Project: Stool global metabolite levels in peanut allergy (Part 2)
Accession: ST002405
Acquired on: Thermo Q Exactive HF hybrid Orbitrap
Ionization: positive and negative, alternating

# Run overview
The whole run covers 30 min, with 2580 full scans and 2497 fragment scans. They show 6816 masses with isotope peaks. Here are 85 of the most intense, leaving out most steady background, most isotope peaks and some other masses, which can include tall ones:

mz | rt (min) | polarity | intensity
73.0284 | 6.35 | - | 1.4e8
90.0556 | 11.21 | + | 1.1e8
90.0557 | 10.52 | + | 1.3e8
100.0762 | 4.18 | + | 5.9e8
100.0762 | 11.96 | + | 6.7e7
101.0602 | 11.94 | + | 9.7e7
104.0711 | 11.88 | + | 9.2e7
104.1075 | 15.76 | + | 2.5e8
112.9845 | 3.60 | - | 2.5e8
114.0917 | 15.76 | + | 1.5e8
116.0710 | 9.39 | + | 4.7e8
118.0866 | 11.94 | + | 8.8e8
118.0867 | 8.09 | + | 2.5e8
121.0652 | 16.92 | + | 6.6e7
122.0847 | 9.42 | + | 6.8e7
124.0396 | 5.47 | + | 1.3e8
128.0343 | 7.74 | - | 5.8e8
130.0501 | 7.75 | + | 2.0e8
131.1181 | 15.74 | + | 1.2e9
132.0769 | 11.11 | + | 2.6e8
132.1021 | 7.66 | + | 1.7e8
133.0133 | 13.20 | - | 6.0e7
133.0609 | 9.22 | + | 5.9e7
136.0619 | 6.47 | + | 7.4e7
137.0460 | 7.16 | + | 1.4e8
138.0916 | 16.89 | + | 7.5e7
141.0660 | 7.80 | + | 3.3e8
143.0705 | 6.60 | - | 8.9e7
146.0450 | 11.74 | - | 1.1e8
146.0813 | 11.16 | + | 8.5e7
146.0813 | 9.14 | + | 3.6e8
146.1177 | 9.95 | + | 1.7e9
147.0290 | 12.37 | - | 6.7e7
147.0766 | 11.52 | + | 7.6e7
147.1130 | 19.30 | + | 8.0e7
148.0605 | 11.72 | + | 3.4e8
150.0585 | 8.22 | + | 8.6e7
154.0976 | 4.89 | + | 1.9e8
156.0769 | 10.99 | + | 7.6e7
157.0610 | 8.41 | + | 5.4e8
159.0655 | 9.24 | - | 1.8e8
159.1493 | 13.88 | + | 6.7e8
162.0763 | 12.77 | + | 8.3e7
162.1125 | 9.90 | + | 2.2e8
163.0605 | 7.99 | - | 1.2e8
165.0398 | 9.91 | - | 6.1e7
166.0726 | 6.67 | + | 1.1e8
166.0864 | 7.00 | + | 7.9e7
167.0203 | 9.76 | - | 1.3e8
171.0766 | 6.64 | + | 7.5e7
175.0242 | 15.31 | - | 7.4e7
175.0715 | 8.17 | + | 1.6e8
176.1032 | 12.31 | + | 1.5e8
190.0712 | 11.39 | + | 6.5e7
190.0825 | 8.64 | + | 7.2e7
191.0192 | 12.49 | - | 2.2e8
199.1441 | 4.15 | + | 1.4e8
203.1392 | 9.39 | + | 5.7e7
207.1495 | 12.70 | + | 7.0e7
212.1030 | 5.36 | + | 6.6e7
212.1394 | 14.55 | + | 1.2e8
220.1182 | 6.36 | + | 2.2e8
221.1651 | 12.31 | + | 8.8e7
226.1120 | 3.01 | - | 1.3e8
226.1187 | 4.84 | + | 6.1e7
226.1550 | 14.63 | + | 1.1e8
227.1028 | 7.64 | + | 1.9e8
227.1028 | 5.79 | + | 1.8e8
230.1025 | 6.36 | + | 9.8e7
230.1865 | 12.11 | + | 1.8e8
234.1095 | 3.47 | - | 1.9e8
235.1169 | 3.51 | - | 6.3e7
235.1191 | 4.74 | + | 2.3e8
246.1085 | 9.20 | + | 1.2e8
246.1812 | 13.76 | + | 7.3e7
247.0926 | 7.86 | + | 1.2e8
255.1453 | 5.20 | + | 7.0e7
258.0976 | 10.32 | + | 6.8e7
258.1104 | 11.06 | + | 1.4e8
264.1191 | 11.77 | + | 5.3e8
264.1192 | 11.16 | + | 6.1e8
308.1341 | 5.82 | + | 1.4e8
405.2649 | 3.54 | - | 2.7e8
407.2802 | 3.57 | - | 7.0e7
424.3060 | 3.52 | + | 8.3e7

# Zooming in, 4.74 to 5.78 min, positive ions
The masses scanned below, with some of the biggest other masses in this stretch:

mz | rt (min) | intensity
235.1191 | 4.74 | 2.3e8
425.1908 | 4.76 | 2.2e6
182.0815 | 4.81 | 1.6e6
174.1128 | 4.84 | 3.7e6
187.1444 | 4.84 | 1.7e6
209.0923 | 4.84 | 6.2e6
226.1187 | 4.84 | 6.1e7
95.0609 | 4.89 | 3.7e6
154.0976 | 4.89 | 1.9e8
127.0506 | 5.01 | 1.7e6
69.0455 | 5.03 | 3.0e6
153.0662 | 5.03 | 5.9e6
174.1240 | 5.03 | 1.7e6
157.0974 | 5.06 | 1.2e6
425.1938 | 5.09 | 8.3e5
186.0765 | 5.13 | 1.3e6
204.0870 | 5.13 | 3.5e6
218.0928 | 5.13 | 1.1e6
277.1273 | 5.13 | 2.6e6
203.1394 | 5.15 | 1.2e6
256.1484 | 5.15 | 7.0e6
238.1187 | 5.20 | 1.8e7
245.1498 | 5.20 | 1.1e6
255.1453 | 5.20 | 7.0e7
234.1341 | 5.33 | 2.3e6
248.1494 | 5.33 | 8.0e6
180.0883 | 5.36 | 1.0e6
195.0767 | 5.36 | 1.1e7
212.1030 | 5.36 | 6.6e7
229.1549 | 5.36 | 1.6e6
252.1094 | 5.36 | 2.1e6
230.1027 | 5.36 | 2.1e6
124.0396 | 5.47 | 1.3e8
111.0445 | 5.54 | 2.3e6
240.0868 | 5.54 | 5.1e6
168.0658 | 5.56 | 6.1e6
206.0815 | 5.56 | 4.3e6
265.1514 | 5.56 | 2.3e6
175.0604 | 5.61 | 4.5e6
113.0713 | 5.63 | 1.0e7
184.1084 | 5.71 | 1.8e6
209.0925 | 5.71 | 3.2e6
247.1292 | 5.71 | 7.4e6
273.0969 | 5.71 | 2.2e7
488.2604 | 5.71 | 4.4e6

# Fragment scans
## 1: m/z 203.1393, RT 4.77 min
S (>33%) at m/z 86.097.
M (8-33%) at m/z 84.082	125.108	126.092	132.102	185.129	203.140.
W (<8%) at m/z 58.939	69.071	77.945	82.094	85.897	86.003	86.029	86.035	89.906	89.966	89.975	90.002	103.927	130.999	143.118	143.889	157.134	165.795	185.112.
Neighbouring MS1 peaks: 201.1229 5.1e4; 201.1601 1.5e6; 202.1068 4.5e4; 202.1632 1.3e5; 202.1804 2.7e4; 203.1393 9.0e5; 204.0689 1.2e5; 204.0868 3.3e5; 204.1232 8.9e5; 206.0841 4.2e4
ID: [M+H]+ of C9H18N2O3; a weak lead is Ala-Leu, CC(C)CC(NC(=O)C(C)N)C(=O)O or something close to it. Estimated probability 0.50. Class: Carboxylic acids and derivatives.
Peak formulas, by exact mass: 84.082: C5H10N+; 86.097: C5H12N+; 125.108: C7H13N2+ (C2H6O3 lost); 126.092: C7H12NO+ (C2H7NO2 lost); 132.102: C6H14NO2+ (C3H5NO lost); 143.118: C7H15N2O+ (C2H4O2 lost); 157.134: C8H17N2O+ (CH2O2 lost); 185.129: C9H17N2O2+ (H2O lost); 203.140: precursor

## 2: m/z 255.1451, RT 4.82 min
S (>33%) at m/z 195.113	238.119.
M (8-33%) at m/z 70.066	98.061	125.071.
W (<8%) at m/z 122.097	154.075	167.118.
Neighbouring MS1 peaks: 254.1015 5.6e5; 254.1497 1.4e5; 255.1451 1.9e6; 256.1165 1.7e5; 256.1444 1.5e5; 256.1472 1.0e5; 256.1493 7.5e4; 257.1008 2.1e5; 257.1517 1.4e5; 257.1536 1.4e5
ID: Ion C11H19N4O3+, likely [M+H]+ of C11H18N4O3; structure open. Estimated probability 0.81.
Peak formulas, by exact mass: 70.066: C4H8N+; 98.061: C5H8NO+; 125.071: C6H9N2O+; 195.113: C10H15N2O2+ (CH4N2O lost); 238.119: C11H16N3O3+ (NH3 lost)
Chance of each structure for C11H18N4O3 [M+H]+: NC(=O)NCCCC1NC(=O)C2CCCN2C1=O (in silico) 0.20; not listed 0.80

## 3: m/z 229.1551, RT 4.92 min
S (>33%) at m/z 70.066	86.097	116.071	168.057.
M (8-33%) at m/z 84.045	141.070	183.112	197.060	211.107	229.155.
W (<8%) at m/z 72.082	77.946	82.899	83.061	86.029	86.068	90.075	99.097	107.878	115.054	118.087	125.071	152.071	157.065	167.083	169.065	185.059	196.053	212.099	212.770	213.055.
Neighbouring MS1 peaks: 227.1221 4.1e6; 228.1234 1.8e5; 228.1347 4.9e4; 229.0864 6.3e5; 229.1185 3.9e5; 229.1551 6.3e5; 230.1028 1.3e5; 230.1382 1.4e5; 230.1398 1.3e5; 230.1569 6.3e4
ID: Ion C11H21N2O3+, likely [M+H]+ of C11H20N2O3; structure open. Estimated probability 0.89. Class: Carboxylic acids and derivatives. The spectrum may be mixed.
Peak formulas, by exact mass: 70.066: C4H8N+; 72.082: C4H10N+; 84.045: C4H6NO+; 86.097: C5H12N+; 116.071: C5H10NO2+; 118.087: C5H12NO2+; 183.112: C9H15N2O2+ (C2H6O lost); 229.155: precursor
Chance of each structure for C11H20N2O3 [M+H]+: Leucylproline, CC(C)CC(N)C(=O)N1CCCC1C(=O)O 0.23; H-Ile-Pro-OH, CCC(C)C(N)C(=O)N1CCCC1C(=O)O 0.05; not listed 0.72

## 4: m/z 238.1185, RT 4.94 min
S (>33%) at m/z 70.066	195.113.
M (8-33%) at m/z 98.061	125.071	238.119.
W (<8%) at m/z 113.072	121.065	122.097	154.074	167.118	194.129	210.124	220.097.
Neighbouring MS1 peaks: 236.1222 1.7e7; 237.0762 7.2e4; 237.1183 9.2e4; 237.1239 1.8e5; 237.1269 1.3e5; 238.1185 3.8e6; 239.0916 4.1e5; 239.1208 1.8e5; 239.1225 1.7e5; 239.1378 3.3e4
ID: Elutes with scan 2, and the two masses fit one molecule, C11H18N4O3, as [M+H]+ there and [M+H-NH3]+ here. That would make the ion C11H16N3O3+.
Peak formulas, by exact mass: 70.066: C4H8N+; 98.061: C5H8NO+; 121.065: C8H9O+; 125.071: C6H9N2O+; 167.118: C9H15N2O+ (C2HNO2 lost); 195.113: C10H15N2O2+ (HNCO lost); 238.119: precursor

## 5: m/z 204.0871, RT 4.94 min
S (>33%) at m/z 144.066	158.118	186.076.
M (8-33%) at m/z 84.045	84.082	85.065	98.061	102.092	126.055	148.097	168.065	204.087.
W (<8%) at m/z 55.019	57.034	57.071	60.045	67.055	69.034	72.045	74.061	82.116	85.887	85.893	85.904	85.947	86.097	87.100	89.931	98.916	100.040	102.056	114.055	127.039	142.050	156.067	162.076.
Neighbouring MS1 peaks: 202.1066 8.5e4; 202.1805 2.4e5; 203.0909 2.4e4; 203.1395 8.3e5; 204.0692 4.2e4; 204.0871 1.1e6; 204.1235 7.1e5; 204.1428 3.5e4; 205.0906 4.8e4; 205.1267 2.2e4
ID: Composition C8H14NO5+; not identified further. Estimated probability 1.00.
Peak formulas, by exact mass: 60.045: C2H6NO+; 72.045: C3H6NO+; 84.045: C4H6NO+; 84.082: C5H10N+; 85.065: C5H9O+; 98.061: C5H8NO+; 102.092: C5H12NO+; 126.055: C6H8NO2+ (C2H6O3 lost); 144.066: C6H10NO3+ (C2H4O2 lost); 148.097: C6H14NO3+ (C2O2 lost); 168.065: C8H10NO3+ (2 H2O lost); 186.076: C8H12NO4+ (H2O lost); 204.087: precursor

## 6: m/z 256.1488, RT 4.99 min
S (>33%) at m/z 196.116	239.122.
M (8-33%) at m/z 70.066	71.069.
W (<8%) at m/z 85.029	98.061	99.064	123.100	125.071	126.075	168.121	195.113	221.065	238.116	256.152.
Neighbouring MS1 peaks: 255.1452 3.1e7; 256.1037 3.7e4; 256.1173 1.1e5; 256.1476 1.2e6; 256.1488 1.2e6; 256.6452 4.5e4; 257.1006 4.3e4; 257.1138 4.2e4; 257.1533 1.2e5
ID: Composition C11H19N4O3+; not identified further. The selected precursor is its M+1 isotope peak. The spectrum may be mixed.

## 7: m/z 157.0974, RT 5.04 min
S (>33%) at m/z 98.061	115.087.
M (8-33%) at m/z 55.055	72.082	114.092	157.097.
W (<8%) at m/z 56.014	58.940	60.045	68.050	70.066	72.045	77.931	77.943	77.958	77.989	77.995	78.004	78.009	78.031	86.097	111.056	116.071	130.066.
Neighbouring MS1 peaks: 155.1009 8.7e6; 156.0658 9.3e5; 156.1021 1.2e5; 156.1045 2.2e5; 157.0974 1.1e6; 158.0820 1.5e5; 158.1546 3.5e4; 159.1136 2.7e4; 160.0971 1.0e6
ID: Ion C7H13N2O2+, likely [M+H]+ of C7H12N2O2; structure open. Estimated probability 0.79.
Peak formulas, by exact mass: 55.055: C4H7+; 72.082: C4H10N+ (C3H3NO2 lost); 98.061: C5H8NO+ (C2H5NO lost); 111.056: C5H7N2O+ (C2H6O lost); 114.092: C6H12NO+ (HNCO lost); 115.087: C5H11N2O+ (C2H2O lost); 116.071: C5H10NO2+ (C2H3N lost); 157.097: precursor

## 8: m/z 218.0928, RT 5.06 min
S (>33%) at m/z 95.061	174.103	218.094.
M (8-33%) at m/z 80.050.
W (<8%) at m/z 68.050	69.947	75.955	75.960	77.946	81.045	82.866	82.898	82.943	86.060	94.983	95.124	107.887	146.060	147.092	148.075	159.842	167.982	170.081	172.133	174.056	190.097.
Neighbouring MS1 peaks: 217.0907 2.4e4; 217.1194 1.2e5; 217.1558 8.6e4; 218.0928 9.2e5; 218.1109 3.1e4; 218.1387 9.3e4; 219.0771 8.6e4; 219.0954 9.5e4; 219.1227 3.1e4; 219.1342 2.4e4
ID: Ion C11H12N3O2+, likely [M+H]+ of C11H11N3O2; structure open. Estimated probability 0.92.
Peak formulas, by exact mass: 68.050: C4H6N+; 80.050: C5H6N+; 81.045: C4H5N2+; 95.061: C5H7N2+; 174.103: C10H12N3+ (CO2 lost); 190.097: C10H12N3O+ (CO lost); 218.094: precursor

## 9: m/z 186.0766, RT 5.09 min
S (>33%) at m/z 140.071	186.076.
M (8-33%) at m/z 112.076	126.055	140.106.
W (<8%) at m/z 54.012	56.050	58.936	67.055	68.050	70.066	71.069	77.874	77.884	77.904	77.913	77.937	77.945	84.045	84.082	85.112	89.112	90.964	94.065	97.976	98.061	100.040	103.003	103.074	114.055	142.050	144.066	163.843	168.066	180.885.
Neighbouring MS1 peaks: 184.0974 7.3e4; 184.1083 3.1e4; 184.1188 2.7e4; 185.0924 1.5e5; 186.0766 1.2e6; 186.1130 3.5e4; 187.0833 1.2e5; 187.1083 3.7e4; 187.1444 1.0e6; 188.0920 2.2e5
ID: Ion C8H12NO4+, likely [M+H]+ of C8H11NO4; structure open. Estimated probability 0.84.
Peak formulas, by exact mass: 84.045: C4H6NO+; 98.061: C5H8NO+ (C3H4O3 lost); 112.076: C6H10NO+ (C2H2O3 lost); 126.055: C6H8NO2+ (C2H4O2 lost); 140.071: C7H10NO2+ (CH2O2 lost); 144.066: C6H10NO3+ (C2H2O lost); 168.066: C8H10NO3+ (H2O lost); 186.076: precursor
Chance of each structure for C8H11NO4 [M+H]+: CC(=O)CN1C(=O)CCC1C(=O)O (in silico) 0.09; 1-(2-oxopropanoyl)pyrrolidine-2-carboxylic acid, CC(=O)C(=O)N1CCCC1C(=O)O 0.05; not listed 0.86

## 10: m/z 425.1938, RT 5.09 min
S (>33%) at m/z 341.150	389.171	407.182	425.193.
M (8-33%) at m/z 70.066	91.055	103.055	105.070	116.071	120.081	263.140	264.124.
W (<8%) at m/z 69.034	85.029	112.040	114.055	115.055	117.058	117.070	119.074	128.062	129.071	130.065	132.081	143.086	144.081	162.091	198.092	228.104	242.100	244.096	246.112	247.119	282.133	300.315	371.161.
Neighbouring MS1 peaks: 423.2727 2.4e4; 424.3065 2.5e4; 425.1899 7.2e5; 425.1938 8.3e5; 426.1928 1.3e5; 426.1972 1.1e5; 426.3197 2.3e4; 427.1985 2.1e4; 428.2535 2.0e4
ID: Ion C20H29N2O8+, likely [M+H]+ of C20H28N2O8; structure open. Estimated probability 0.83. Class: Carboxylic acids and derivatives.
Peak formulas, by exact mass: 70.066: C4H8N+; 91.055: C7H7+; 103.055: C8H7+; 105.070: C8H9+; 115.055: C9H7+; 116.071: C5H10NO2+; 120.081: C8H10N+; 130.065: C9H8N+; 132.081: C9H10N+; 144.081: C10H10N+; 198.092: C13H12NO+; 263.140: C14H19N2O3+; 264.124: C14H18NO4+; 341.150: C19H21N2O4+; 371.161: C20H23N2O5+ (3 H2O lost); 389.171: C20H25N2O6+ (2 H2O lost); 407.182: C20H27N2O7+ (H2O lost); 425.193: precursor
Chance of each structure for C20H28N2O8 [M+H]+: O=C(CNC(Cc1ccccc1)C(=O)N1CCCC1C(=O)O)C(O)C(O)C(O)CO (in silico) 0.15; O=C(O)C1CCCN1C(=O)C(Cc1ccccc1)NCC1(O)OC(CO)C(O)C1O (in silico) 0.06; not listed 0.79

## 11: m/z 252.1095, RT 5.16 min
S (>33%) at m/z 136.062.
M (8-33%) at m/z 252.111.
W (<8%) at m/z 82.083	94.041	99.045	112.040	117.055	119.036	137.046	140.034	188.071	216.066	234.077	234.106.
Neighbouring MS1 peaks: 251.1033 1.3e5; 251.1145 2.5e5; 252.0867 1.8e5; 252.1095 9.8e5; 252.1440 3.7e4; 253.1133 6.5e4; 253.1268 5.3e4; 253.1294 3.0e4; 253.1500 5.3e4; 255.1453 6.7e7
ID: Tentatively Deoxyadenosine, Nc1ncnc2c1ncn2C1CC(O)C(CO)O1 (C10H13N5O3, [M+H]+). Estimated probability 0.55.
Peak formulas, by exact mass: 112.040: C5H6NO2+; 117.055: C5H9O3+; 136.062: C5H6N5+; 140.034: C6H6NO3+; 252.111: precursor
Chance of each structure for C10H13N5O3 [M+H]+: Deoxyadenosine, Nc1ncnc2c1ncn2C1CC(O)C(CO)O1 0.55; 5'-deoxyadenosine, CC1OC(n2cnc3c(N)ncnc32)C(O)C1O 0.05; not listed 0.40

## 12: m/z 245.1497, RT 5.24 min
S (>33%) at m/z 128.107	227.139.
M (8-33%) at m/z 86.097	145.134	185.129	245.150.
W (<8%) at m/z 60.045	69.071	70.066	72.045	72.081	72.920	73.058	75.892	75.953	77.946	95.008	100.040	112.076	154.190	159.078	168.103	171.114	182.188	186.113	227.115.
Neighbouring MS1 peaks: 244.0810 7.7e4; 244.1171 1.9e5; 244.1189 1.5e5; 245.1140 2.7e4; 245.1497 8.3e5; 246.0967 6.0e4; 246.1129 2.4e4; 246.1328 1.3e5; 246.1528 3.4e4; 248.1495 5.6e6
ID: Ion C11H21N2O4+, likely [M+H]+ of C11H20N2O4; structure open. Estimated probability 0.98. Class: Fatty Acyls.
Peak formulas, by exact mass: 69.071: C5H9+; 86.097: C5H12N+; 128.107: C7H14NO+; 145.134: C7H17N2O+; 185.129: C9H17N2O2+ (C2H4O2 lost); 227.139: C11H19N2O3+ (H2O lost); 245.150: precursor
Chance of each structure for C11H20N2O4 [M+H]+: CC(=O)NCCCCCNC(=O)CCC(=O)O (in silico) 0.22; not listed 0.78

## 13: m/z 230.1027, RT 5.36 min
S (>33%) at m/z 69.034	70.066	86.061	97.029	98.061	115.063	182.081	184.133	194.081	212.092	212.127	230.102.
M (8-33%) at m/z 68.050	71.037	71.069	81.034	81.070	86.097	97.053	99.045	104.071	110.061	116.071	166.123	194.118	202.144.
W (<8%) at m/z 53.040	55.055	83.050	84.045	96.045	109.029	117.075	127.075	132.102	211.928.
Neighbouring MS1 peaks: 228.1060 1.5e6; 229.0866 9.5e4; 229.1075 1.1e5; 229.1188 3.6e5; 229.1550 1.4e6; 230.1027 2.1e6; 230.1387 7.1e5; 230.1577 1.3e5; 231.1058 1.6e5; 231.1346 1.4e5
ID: Composition C10H16NO5+; not identified further. Estimated probability 1.00.
Peak formulas, by exact mass: 53.040: C4H5+; 68.050: C4H6N+; 69.034: C4H5O+; 70.066: C4H8N+; 81.034: C5H5O+; 81.070: C6H9+; 86.061: C4H8NO+; 86.097: C5H12N+; 97.029: C5H5O2+; 98.061: C5H8NO+; 99.045: C5H7O2+; 104.071: C4H10NO2+; 109.029: C6H5O2+; 110.061: C6H8NO+; 116.071: C5H10NO2+; 182.081: C9H12NO3+ (CH4O2 lost); 194.081: C10H12NO3+ (2 H2O lost); 212.092: C10H14NO4+ (H2O lost); 230.102: precursor
Chance of each structure for C10H17NO6 [M+H-H2O]+: 1-[(2,3,4,5-tetrahydroxyoxan-2-yl)methyl]pyrrolidin-2-one, O=C1CCCN1CC1(O)OCC(O)C(O)C1O 0.15; O=C1CCCN1CC1(O)OC(CO)C(O)C1O (in silico) 0.08; not listed 0.77

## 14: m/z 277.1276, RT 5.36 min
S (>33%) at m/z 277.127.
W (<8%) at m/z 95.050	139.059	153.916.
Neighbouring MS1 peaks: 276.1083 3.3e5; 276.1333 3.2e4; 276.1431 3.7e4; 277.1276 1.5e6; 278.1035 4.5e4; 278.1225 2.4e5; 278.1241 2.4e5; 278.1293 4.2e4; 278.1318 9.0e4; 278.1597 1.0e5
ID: This mass peaks at the same time as that of scan 2, and together they fit one molecule, C11H18N4O3, as [M+H]+ there and [M+Na]+ here. So this ion is probably C11H18N4NaO3+.
Peak formulas, by exact mass: 95.050: C6H7O+; 277.127: precursor

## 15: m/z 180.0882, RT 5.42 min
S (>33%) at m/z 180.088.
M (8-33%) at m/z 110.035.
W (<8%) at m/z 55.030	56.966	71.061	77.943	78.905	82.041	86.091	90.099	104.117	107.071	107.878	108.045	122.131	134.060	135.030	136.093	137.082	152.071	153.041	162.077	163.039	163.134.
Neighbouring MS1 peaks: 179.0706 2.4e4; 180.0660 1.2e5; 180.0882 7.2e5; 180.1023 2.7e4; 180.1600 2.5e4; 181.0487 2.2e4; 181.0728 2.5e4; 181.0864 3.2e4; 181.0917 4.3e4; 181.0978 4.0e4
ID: Ion C7H10N5O+, likely [M+H]+ of C7H9N5O; structure open. Estimated probability 0.94. Class: Imidazopyrimidines.
Peak formulas, by exact mass: 55.030: C2H3N2+; 71.061: C3H7N2+; 82.041: C3H4N3+ (C4H6N2O lost); 110.035: C4H4N3O+ (C3H6N2 lost); 135.030: C5H3N4O+ (C2H7N lost); 137.082: C6H9N4+ (HNCO lost); 162.077: C7H8N5+ (H2O lost); 180.088: precursor
Chance of each structure for C7H9N5O [M+H]+: CN(C)c1nc2nc[nH]c2c(=O)[nH]1 0.50; not listed 0.50

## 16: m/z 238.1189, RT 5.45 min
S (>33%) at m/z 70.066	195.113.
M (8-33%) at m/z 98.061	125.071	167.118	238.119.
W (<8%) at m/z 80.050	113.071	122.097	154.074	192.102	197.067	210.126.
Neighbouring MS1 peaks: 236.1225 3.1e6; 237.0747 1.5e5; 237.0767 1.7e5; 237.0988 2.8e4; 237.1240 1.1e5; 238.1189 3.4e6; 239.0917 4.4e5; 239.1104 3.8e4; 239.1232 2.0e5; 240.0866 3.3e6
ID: This mass peaks at the same time as that of scan 2, and together they fit one molecule, C11H18N4O3, as [M+H]+ there and [M+H-NH3]+ here. So this ion is probably C11H16N3O3+.
Peak formulas, by exact mass: 70.066: C4H8N+; 98.061: C5H8NO+; 125.071: C6H9N2O+; 167.118: C9H15N2O+ (C2HNO2 lost); 195.113: C10H15N2O2+ (HNCO lost); 238.119: precursor

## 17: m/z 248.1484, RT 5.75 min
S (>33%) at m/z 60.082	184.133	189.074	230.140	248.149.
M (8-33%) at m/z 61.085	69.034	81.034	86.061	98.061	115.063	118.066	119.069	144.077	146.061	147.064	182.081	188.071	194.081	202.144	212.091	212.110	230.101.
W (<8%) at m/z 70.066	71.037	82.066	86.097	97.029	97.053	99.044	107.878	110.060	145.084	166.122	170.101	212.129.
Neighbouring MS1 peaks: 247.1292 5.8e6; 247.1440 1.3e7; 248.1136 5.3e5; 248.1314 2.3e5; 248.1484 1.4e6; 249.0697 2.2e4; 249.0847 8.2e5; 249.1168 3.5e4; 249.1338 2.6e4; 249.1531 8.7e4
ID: Ion C11H22NO5+, likely [M+H]+ of C11H21NO5; structure open. Estimated probability 0.89. Class: Carboxylic acids and derivatives. This scan alone may not settle the call.
Peak formulas, by exact mass: 60.082: C3H10N+; 69.034: C4H5O+; 81.034: C5H5O+; 86.061: C4H8NO+; 86.097: C5H12N+; 98.061: C5H8NO+; 99.044: C5H7O2+; 118.066: C8H8N+; 146.061: C9H8NO+; 182.081: C9H12NO3+; 184.133: C10H18NO2+ (CH2O2 + H2O lost); 202.144: C10H20NO3+ (CH2O2 lost); 230.140: C11H20NO4+ (H2O lost); 248.149: precursor

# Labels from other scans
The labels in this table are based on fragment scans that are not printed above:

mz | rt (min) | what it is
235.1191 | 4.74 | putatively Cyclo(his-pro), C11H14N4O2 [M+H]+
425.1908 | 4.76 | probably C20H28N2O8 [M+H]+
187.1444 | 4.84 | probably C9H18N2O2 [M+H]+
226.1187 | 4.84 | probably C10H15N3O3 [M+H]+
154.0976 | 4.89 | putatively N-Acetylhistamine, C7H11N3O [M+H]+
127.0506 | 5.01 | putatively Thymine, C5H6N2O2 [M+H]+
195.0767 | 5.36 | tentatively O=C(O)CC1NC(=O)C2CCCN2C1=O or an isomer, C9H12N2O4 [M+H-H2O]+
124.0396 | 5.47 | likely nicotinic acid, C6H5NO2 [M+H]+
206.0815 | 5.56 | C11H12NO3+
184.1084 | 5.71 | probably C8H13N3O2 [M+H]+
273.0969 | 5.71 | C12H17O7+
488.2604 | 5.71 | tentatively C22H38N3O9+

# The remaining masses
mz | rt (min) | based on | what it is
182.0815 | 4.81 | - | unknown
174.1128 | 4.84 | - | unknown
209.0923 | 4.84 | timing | probably [M+H-NH3]+ of the molecule that gives 226.1187 (C10H15N3O3)
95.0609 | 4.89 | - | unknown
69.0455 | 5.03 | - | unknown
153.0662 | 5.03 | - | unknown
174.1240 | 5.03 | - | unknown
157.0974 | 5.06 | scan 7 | probably C7H12N2O2 [M+H]+
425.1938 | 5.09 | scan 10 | probably C20H28N2O8 [M+H]+
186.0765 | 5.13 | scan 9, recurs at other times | probably C8H11NO4 [M+H]+ (perhaps background, or a peak's tail)
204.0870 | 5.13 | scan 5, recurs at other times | C8H14NO5+ (perhaps background, or a peak's tail)
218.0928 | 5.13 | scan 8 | probably C11H11N3O2 [M+H]+
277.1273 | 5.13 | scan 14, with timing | probably [M+Na]+ of the molecule that gives 255.1453 (C11H18N4O3)
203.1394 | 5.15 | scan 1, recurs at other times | tentatively Ala-Leu or an isomer, C9H18N2O3 [M+H]+ (perhaps background, or a peak's tail)
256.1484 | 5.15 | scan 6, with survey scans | probably an isotope peak of 255.1453
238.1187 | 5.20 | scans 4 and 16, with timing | probably [M+H-NH3]+ of the molecule that gives 255.1453 (C11H18N4O3)
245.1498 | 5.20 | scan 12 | probably C11H20N2O4 [M+H]+
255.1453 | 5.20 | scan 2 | probably C11H18N4O3 [M+H]+
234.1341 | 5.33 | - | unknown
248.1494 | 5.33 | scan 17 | probably C11H21NO5 [M+H]+
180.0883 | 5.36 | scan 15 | probably C7H9N5O [M+H]+
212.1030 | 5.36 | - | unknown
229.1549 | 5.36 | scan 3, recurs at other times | probably C11H20N2O3 [M+H]+ (the spectrum may be mixed) (perhaps background, or a peak's tail)
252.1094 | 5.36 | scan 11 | tentatively Deoxyadenosine, C10H13N5O3 [M+H]+
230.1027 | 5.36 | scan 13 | C10H16NO5+
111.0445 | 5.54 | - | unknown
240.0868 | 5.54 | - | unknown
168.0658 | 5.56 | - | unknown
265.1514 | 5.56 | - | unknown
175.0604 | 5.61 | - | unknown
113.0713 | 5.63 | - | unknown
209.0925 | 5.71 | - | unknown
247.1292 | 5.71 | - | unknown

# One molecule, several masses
- At 4.84 min, 2 masses probably come from one molecule, C10H15N3O3: 226.1187 [M+H]+ and 209.0923 [M+H-NH3]+.
- At 5.20 min, 3 masses probably come from one molecule, C11H18N4O3: 255.1453 [M+H]+, 277.1273 [M+Na]+ and 238.1187 [M+H-NH3]+.